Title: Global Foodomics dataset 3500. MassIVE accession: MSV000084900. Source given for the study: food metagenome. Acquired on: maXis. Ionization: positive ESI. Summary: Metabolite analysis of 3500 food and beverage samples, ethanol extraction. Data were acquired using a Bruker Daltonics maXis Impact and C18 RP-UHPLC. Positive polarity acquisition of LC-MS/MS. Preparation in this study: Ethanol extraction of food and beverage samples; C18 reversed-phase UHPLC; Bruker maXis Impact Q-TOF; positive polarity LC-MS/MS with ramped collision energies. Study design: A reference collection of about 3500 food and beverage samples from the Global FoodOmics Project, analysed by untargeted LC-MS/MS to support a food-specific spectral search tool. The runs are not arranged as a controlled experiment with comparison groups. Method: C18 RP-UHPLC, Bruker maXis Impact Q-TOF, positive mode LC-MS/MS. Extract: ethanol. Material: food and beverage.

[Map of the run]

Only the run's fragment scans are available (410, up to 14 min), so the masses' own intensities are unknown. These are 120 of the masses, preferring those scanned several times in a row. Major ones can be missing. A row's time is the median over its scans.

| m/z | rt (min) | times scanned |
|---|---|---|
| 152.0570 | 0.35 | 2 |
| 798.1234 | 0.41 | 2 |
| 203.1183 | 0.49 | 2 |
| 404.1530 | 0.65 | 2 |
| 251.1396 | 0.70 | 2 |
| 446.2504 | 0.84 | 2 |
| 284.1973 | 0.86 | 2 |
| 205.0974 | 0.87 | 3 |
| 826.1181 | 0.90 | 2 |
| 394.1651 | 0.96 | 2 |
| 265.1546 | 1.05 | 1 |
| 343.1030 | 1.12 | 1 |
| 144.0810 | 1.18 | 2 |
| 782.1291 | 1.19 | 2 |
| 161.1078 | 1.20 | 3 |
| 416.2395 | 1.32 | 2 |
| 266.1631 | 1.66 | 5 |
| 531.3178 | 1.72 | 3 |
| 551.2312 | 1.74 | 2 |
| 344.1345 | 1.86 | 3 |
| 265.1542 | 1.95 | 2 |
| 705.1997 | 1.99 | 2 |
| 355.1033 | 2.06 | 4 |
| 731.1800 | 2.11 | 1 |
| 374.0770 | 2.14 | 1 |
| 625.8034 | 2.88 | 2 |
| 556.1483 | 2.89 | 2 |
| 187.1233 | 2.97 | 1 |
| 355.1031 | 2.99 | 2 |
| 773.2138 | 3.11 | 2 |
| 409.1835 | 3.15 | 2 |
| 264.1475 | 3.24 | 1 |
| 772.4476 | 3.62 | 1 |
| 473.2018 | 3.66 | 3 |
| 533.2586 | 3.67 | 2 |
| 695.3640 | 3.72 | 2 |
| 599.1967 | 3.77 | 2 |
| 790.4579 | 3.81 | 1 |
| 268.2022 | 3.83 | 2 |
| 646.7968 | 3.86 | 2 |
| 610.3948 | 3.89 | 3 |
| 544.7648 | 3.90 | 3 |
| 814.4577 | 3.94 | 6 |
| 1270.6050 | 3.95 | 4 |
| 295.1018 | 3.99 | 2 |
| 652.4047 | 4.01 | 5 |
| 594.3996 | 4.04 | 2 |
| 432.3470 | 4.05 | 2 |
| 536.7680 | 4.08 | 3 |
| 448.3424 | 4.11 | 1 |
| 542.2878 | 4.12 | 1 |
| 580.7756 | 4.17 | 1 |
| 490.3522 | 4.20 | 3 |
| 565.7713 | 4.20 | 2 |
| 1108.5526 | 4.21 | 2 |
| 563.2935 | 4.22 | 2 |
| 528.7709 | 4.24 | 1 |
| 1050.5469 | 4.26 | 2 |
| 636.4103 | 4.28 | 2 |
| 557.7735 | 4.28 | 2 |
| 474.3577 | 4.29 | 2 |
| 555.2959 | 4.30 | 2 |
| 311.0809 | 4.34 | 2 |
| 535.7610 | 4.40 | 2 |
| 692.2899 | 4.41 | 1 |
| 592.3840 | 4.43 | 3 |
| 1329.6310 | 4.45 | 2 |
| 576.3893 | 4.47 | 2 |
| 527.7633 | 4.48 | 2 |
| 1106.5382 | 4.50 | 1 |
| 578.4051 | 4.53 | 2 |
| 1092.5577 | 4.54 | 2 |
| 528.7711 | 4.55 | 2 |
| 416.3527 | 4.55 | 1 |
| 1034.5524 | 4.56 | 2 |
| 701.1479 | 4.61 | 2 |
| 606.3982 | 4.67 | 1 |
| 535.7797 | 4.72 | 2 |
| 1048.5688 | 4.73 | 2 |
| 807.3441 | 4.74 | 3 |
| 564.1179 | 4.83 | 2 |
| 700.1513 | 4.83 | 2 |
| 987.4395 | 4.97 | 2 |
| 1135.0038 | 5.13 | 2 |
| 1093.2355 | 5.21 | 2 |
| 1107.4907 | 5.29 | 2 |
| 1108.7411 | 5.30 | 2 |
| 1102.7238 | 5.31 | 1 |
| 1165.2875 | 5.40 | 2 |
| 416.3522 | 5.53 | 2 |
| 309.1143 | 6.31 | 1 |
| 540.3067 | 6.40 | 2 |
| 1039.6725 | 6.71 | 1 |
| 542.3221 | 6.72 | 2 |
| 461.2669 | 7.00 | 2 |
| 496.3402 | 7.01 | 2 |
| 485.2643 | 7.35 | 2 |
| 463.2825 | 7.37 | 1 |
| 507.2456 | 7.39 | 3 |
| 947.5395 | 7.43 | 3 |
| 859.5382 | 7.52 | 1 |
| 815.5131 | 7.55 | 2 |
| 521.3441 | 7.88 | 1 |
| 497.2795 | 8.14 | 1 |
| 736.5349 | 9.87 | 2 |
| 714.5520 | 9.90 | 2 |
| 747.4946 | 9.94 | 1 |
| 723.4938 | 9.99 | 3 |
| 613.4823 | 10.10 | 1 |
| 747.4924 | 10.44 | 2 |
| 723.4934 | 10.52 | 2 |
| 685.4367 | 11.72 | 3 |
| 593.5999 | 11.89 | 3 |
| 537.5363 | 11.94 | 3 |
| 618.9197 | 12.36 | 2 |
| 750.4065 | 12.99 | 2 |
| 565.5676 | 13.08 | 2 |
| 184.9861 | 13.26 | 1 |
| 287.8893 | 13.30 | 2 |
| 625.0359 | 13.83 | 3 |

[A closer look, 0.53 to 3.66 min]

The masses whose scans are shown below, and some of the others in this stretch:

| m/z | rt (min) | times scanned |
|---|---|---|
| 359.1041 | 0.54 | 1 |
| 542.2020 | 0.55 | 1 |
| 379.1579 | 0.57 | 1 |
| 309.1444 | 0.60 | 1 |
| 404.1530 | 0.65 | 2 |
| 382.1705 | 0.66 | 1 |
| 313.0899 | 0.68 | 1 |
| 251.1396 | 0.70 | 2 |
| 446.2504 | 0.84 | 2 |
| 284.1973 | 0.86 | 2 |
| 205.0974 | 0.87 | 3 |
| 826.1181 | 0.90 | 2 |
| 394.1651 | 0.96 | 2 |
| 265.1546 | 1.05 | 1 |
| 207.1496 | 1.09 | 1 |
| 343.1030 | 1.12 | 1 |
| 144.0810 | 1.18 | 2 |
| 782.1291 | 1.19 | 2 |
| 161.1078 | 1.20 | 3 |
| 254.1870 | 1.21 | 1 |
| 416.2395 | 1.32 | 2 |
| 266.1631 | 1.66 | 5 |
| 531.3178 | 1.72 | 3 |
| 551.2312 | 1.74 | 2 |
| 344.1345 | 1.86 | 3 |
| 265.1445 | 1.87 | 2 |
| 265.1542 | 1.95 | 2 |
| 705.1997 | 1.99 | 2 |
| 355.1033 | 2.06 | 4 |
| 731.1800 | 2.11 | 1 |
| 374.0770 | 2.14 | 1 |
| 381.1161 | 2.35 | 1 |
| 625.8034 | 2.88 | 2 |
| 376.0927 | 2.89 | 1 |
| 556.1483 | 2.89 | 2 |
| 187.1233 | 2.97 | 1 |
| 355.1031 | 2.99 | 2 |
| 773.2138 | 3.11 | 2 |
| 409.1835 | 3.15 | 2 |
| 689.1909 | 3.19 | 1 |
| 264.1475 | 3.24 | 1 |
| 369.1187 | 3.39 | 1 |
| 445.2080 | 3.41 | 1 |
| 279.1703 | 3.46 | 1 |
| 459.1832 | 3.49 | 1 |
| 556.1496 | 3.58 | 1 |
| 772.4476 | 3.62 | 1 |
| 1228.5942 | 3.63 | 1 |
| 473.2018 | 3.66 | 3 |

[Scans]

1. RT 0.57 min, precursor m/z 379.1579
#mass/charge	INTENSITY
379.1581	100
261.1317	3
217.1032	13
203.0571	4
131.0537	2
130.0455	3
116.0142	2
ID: Likely formula C14H28O10 ([M+Na]+, ion C14H28NaO10+).

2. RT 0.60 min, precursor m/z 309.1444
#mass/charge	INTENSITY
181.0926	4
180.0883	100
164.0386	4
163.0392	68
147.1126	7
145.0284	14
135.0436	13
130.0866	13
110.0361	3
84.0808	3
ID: Ion formula C15H21N2O5+; adduct and structure open.
Annotated peaks: 130.0866: C6H12NO2+ (C9H9NO3 lost); 135.0436: C8H7O2+ (C7H14N2O3 lost); 145.0284: C9H5O2+ (C6H16N2O3 lost); 147.1126: C6H15N2O2+ (C9H6O3 lost); 163.0392: C9H7O3+ (C6H14N2O2 lost)

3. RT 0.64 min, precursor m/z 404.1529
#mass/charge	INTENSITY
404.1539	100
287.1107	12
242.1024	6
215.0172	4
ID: Best ion formula, uncertain: C15H27NNaO10+.
Annotated peaks: 215.0172: C6H8NaO7+ (C9H19NO3 lost); 242.1024: C11H16NO5+; 287.1107: C11H20NaO7+ (C4H7NO3 lost); 404.1539: precursor

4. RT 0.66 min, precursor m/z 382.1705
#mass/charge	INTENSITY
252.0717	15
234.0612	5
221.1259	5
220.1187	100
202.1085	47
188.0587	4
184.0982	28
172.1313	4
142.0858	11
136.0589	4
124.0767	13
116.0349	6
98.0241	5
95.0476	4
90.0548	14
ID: Tentatively CC(C)(COC1OC(CO)C(O)C(O)C1O)C(O)C(=O)NCCC(=O)O or a related isomer (C15H27NO10, [M+H]+).
Candidates for C15H27NO10 [M+H]+, with the chance of each: CC(C)(COC1OC(CO)C(O)C(O)C1O)C(O)C(=O)NCCC(=O)O 24%; something else 76%
Annotated peaks: 90.0548: C3H8NO2+; 98.0241: C4H4NO2+; 116.0349: C4H6NO3+; 124.0767: C7H10NO+; 142.0858: C7H12NO2+; 202.1085: C9H16NO4+ (C6H12O6 lost); 220.1187: C9H18NO5+ (C6H10O5 lost); 234.0612: C8H12NO7+ (C7H16O3 lost); 252.0717: C8H14NO8+ (C7H14O2 lost)

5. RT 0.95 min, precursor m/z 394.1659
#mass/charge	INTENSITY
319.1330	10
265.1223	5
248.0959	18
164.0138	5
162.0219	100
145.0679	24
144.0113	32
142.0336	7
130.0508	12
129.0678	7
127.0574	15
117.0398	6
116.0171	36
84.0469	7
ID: Likely formula C15H27N3O7S ([M+H]+, ion C15H28N3O7S+). Class: Carboxylic acids and derivatives.
Candidates for C15H27N3O7S [M+H]+, with the chance of each: NC(CCC(=O)NC(CSCCCCCO)C(=O)NCC(=O)O)C(=O)O 9%; CC(C)(CCO)SCC(NC(=O)CCC(N)C(=O)O)C(=O)NCC(=O)O 9%; CCCC(O)CSCC(NC(=O)CCC(N)C(=O)O)C(=O)NCC(=O)O 5%; something else 77%
Annotated peaks: 116.0171: C4H6NOS+; 127.0574: C7H11S+; 130.0508: C5H8NO3+; 144.0113: C5H6NO2S+; 145.0679: C7H13OS+; 162.0219: C5H8NO3S+; 248.0959: C10H18NO4S+ (C5H10N2O3 lost); 265.1223: C10H21N2O4S+ (C5H7NO3 lost); 319.1330: C13H23N2O5S+ (C2H5NO2 lost)

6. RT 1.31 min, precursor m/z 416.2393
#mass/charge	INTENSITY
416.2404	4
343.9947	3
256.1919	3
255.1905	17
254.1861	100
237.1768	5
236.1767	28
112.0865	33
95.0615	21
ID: Likely formula C19H33N3O7 ([M+H]+, ion C19H34N3O7+).
Annotated peaks: 95.0615: C5H7N2+; 112.0865: C5H10N3+; 236.1767: C13H22N3O+ (C6H12O6 lost); 254.1861: C13H24N3O2+ (C6H10O5 lost); 416.2404: precursor

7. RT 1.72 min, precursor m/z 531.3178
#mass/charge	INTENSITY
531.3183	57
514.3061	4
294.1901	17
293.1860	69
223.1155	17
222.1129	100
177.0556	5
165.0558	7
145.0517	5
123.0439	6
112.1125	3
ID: Tentatively Kukoamine A, O=C(CCc1ccc(O)c(O)c1)NCCCNCCCCNCCCNC(=O)CCc1ccc(O)c(O)c1 (C28H42N4O6, [M+H]+).
Candidates for C28H42N4O6 [M+H]+, with the chance of each: Kukoamine A, O=C(CCc1ccc(O)c(O)c1)NCCCNCCCCNCCCNC(=O)CCc1ccc(O)c(O)c1 68%; Kukoamine B, NCCCN(CCCCNCCCNC(=O)CCc1ccc(O)c(O)c1)C(=O)CCc1ccc(O)c(O)c1 14%; something else 18%
Annotated peaks: 123.0439: C7H7O2+; 145.0517: C7H5N4+; 165.0558: C9H9O3+; 177.0556: C10H9O3+; 222.1129: C12H16NO3+; 293.1860: C16H25N2O3+; 531.3183: precursor

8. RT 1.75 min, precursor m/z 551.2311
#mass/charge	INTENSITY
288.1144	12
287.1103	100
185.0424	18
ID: Best ion formula, uncertain: C22H40NaO14+.
Annotated peaks: 185.0424: C6H10NaO5+; 287.1103: C11H20NaO7+

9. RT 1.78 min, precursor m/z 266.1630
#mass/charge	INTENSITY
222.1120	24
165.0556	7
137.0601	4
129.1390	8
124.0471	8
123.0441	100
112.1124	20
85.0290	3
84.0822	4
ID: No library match. No formula scored well. Fragments with one fitting formula: 129.1390 C7H17N2+, 112.1124 C7H14N+.

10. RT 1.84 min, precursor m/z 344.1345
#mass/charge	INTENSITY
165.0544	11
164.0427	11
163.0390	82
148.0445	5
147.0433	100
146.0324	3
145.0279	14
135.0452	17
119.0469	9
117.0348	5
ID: Tentatively Coumaroyl Hexoside, O=C(C=Cc1ccc(O)cc1)OC1OC(CO)C(O)C(O)C1O or a related isomer (C15H18O8, [M+NH4]+). A better scan would help confirm this.
Annotated peaks: 145.0279: C9H5O2+; 147.0433: C9H7O2+ (C6H15NO6 lost); 163.0390: C9H7O3+ (C6H15NO5 lost); 165.0544: C9H9O3+ (C6H13NO5 lost)

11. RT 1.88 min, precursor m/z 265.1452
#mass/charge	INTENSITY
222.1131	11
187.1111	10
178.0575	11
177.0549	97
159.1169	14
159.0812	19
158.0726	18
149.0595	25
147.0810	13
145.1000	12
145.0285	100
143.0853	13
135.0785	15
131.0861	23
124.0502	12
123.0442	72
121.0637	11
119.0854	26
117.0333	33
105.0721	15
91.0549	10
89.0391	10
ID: Likely formula C15H20O4 ([M+H]+, ion C15H21O4+).
Annotated peaks: 89.0391: C7H5+ (C8H16O4 lost); 91.0549: C7H7+ (C8H14O4 lost); 117.0333: C8H5O+ (C7H16O3 lost); 119.0854: C9H11+ (C6H10O4 lost); 123.0442: C7H7O2+ (C8H14O2 lost); 131.0861: C10H11+ (C5H10O4 lost); 143.0853: C11H11+ (C4H10O4 lost); 145.0285: C9H5O2+; 147.0810: C10H11O+ (C5H10O3 lost); 149.0595: C9H9O2+ (C6H12O2 lost); 158.0726: C11H10O+•; 159.0812: C11H11O+ (C4H10O3 lost); 159.1169: C12H15+ (C3H6O4 lost); 177.0549: C10H9O3+ (C5H12O lost); 187.1111: C13H15O+ (C2H6O3 lost)

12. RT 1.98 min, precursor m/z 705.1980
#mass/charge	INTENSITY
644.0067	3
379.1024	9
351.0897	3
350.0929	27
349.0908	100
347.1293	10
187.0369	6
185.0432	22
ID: Best ion formula, uncertain: C31H38NaO17+.
Annotated peaks: 185.0432: C6H10NaO5+; 187.0369: C9H8NaO3+; 347.1293: C22H19O4+; 379.1024: C18H19O9+

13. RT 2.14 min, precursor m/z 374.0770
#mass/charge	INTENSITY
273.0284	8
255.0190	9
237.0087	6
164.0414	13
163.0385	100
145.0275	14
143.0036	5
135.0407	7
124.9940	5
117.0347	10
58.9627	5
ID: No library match. No formula scored well.

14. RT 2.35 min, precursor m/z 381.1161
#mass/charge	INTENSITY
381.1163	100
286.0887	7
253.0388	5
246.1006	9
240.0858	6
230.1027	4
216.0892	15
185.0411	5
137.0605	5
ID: Best ion formula, uncertain: C16H22NaO9+. This ion alone may not settle the call.

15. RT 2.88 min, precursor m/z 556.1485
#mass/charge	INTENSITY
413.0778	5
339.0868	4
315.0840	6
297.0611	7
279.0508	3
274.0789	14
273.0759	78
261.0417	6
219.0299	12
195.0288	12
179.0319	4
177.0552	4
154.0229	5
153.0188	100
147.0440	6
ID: Best ion formula, uncertain: C24H30NO12S+.
Annotated peaks: 147.0440: C9H7O2+; 153.0188: C7H5O4+; 177.0552: C10H9O3+; 195.0288: C9H7O5+; 219.0299: C11H7O5+; 273.0759: C15H13O5+; 297.0611: C13H13O8+; 315.0840: C21H15OS+; 339.0868: C19H15O6+

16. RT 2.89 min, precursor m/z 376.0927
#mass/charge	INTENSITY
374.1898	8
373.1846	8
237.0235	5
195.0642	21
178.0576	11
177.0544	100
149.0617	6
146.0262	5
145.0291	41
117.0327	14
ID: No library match. No formula scored well.

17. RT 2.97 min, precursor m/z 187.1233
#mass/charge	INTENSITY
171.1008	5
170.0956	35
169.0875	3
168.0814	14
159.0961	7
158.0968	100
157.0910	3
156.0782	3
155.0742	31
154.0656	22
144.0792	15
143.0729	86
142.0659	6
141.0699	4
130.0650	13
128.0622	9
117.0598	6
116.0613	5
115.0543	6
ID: Tentatively Tetrahydroharman, CC1NCCc2c1[nH]c1ccccc21 (C12H14N2, [M+H]+).
Candidates for C12H14N2 [M+H]+, with the chance of each: Tetrahydroharman, CC1NCCc2c1[nH]c1ccccc21 63%; 1-methyl-2,3,4,5-tetrahydro-1H-pyrido[4,3-b]indole, CC1NCCc2[nH]c3ccccc3c21 6%; something else 31%
Annotated peaks: 115.0543: C9H7+ (C3H8N2 lost); 130.0650: C9H8N+ (C3H7N lost); 141.0699: C11H9+ (CH6N2 lost); 142.0659: C10H8N+ (C2H7N lost); 143.0729: C10H9N+•; 158.0968: C11H12N+ (CH3N lost)

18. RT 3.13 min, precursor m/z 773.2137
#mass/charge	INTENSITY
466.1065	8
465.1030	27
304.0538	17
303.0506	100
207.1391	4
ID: Tentatively CC1OC(OCC2OC(Oc3cc(O)c4c(=O)c(OC5OC(CO)C(O)C(O)C5O)c(-c5ccc(O)c(O)c5)oc4c3)C(O)C(O)C2O)C(O)C(O)C1O or a related isomer (C33H40O21, [M+H]+). Class: Flavonoids.
Annotated peaks: 303.0506: C15H11O7+; 465.1030: C21H21O12+

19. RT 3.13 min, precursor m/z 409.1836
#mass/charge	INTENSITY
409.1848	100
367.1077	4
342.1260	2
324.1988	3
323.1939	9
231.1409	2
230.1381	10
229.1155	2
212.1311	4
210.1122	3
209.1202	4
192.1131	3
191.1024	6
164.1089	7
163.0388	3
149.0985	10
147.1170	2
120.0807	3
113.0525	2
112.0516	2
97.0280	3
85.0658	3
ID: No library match. No formula scored well. Fragments with one fitting formula: 147.1170 C11H15+, 120.0807 C8H10N+. Commonly read as 120.0807 (phenylalanine immonium), though other structures fit.

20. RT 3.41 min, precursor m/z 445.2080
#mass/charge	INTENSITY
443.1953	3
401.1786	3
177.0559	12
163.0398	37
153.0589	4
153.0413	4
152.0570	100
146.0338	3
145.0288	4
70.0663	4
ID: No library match. No formula scored well.

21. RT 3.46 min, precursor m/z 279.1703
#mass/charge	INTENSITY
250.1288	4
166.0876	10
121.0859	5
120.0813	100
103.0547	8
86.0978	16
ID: Tentatively H-Phe-Leu-OH, CC(C)CC(NC(=O)C(N)Cc1ccccc1)C(=O)O or a related isomer (C15H22N2O3, [M+H]+). Class: Carboxylic acids and derivatives.
Annotated peaks: 103.0547: C8H7+ (C7H16N2O3 lost); 120.0813: C8H10N+ (C7H13NO3 lost)

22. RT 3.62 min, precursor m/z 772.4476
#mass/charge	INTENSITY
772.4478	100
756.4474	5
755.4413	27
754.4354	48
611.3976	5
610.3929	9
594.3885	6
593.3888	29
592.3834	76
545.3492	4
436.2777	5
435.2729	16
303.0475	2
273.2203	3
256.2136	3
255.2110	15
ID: Likely formula C39H65NO14 ([M+H]+, ion C39H66NO14+). Class: Steroids and steroid derivatives.
Annotated peaks: 255.2110: C19H27+; 435.2729: C25H39O6+; 545.3492: C32H49O7+; 592.3834: C33H54NO8+ (C6H12O6 lost); 611.3976: C37H55O7+; 754.4354: C39H64NO13+ (H2O lost); 772.4478: precursor

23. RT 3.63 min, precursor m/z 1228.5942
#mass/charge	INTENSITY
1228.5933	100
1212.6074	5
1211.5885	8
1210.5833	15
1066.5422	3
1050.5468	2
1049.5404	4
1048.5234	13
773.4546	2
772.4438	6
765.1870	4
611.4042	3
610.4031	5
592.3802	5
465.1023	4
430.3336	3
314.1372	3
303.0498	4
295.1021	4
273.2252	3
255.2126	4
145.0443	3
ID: Likely formula C56H93NO28 ([M+H]+, ion C56H94NO28+). Class: Steroids and steroid derivatives.
Candidates for C56H93NO28 [M+H]+, with the chance of each: CC1C2NCC(COC3OC(CO)C(O)C(O)C3O)CC2(O)OC2CC3C4CCC5CC(OC6OC(CO)C(OC7OC(CO)C(O)C(OC8OCC(O)C(O)C8O)C7OC7OC(CO)C(O)C(O)C7O)C(O)C6O)CCC5(C)C4CCC3(C)C21 7%; CC1C2C(CC3C4CCC5CC(OC6OC(CO)C(OC7OC(CO)C(O)C(OC8OCC(O)C(O)C8O)C7OC7OC(CO)C(O)C(O)C7O)C(O)C6O)CCC5(C)C4CCC32C)OC12NCC(COC1OC(CO)C(O)C(O)C1O)CC2O (in silico) 3%; something else 90%
Annotated peaks: 295.1021: C11H19O9+; 303.0498: C15H11O7+; 314.1372: C15H22O7+•; 430.3336: C27H44NO3+; 465.1023: C21H21O12+; 773.4546: C36H69O17+; 1048.5234: C54H80O20+•; 1049.5404: C47H85O25+ (C9H9NO3 lost); 1066.5422: C50H84NO23+ (C6H10O5 lost); 1210.5833: C56H92NO27+ (H2O lost); 1228.5933: precursor

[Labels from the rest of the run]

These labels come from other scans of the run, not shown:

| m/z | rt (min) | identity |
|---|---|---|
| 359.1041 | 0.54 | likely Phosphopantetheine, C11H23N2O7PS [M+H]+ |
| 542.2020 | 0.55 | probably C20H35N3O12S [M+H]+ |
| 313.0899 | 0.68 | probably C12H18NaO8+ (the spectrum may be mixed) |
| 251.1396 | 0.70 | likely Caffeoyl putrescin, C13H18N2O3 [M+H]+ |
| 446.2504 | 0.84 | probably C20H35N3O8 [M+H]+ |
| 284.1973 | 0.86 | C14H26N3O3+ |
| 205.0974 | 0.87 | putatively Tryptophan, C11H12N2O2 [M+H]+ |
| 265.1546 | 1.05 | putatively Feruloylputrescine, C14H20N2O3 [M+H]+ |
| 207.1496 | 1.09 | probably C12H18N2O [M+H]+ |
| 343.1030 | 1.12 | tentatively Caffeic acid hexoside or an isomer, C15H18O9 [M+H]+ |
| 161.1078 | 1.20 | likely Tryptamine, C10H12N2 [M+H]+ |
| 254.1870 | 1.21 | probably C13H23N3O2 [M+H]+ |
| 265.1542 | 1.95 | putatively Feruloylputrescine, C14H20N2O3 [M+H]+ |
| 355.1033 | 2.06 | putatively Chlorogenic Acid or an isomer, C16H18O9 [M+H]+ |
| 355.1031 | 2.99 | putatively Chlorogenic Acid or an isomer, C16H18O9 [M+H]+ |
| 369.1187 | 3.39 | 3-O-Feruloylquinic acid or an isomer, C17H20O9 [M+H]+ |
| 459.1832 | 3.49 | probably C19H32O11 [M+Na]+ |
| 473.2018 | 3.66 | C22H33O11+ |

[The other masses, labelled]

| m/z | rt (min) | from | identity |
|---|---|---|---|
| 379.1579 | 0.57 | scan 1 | probably C14H28O10 [M+Na]+ |
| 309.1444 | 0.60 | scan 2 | C15H21N2O5+ |
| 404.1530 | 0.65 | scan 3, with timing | probably [M+Na]+ of the molecule that gives 382.1705 (C15H27NO10) |
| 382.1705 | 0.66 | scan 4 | tentatively CC(C)(COC1OC(CO)C(O)C(O)C1O)C(O)C(=O)NCCC(=O)O or an isomer, C15H27NO10 [M+H]+ |
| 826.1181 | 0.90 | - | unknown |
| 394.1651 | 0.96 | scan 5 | probably C15H27N3O7S [M+H]+ |
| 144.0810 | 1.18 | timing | probably [M+H-NH3]+ of the molecule that gives 161.1078 (likely Tryptamine) |
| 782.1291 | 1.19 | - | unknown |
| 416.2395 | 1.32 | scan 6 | probably C19H33N3O7 [M+H]+ |
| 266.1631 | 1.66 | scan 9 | unknown |
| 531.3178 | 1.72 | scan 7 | tentatively Kukoamine A, C28H42N4O6 [M+H]+ |
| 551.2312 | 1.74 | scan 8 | tentatively C22H40NaO14+ |
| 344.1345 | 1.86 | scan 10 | tentatively Coumaroyl Hexoside or an isomer, C15H18O8 [M+NH4]+ |
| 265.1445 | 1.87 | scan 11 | probably C15H20O4 [M+H]+ |
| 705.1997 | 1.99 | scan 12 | tentatively C31H38NaO17+ |
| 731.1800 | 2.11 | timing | probably [2M+Na]+ of the molecule that gives 355.1033 (putatively Chlorogenic Acid or an isomer) |
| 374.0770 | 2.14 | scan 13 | unknown |
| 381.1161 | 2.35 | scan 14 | tentatively C16H22NaO9+ |
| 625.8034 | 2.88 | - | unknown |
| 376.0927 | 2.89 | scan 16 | unknown |
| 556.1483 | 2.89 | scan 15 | tentatively C24H30NO12S+ |
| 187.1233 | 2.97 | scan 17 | tentatively Tetrahydroharman, C12H14N2 [M+H]+ |
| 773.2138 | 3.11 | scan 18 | tentatively CC1OC(OCC2OC(Oc3cc(O)c4c(=O)c(OC5OC(CO)C(O)C(O)C5O)c(-c5ccc(O)c(O)c5)oc4c3)C(O)C(O)C2O)C(O)C(O)C1O or an isomer, C33H40O21 [M+H]+ |
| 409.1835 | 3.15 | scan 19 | unknown |
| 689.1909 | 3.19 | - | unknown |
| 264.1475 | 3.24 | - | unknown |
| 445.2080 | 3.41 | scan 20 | unknown |
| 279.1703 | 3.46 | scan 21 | tentatively H-Phe-Leu-OH or an isomer, C15H22N2O3 [M+H]+ |
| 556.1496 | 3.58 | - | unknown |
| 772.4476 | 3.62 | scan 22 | probably C39H65NO14 [M+H]+ |
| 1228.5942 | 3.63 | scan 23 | probably C56H93NO28 [M+H]+ |

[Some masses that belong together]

- At 0.66 min, 2 masses probably come from one molecule, tentatively CC(C)(COC1OC(CO)C(O)C(O)C1O)C(O)C(=O)NCCC(=O)O or an isomer (C15H27NO10): 382.1705 [M+H]+ and 404.1530 [M+Na]+.
- At 1.20 min, 2 masses probably come from one molecule, likely Tryptamine (C10H12N2): 161.1078 [M+H]+ and 144.0810 [M+H-NH3]+.
- At 2.06 min, 2 masses probably come from one molecule, putatively Chlorogenic Acid or an isomer (C16H18O9): 355.1033 [M+H]+ and 731.1800 [2M+Na]+.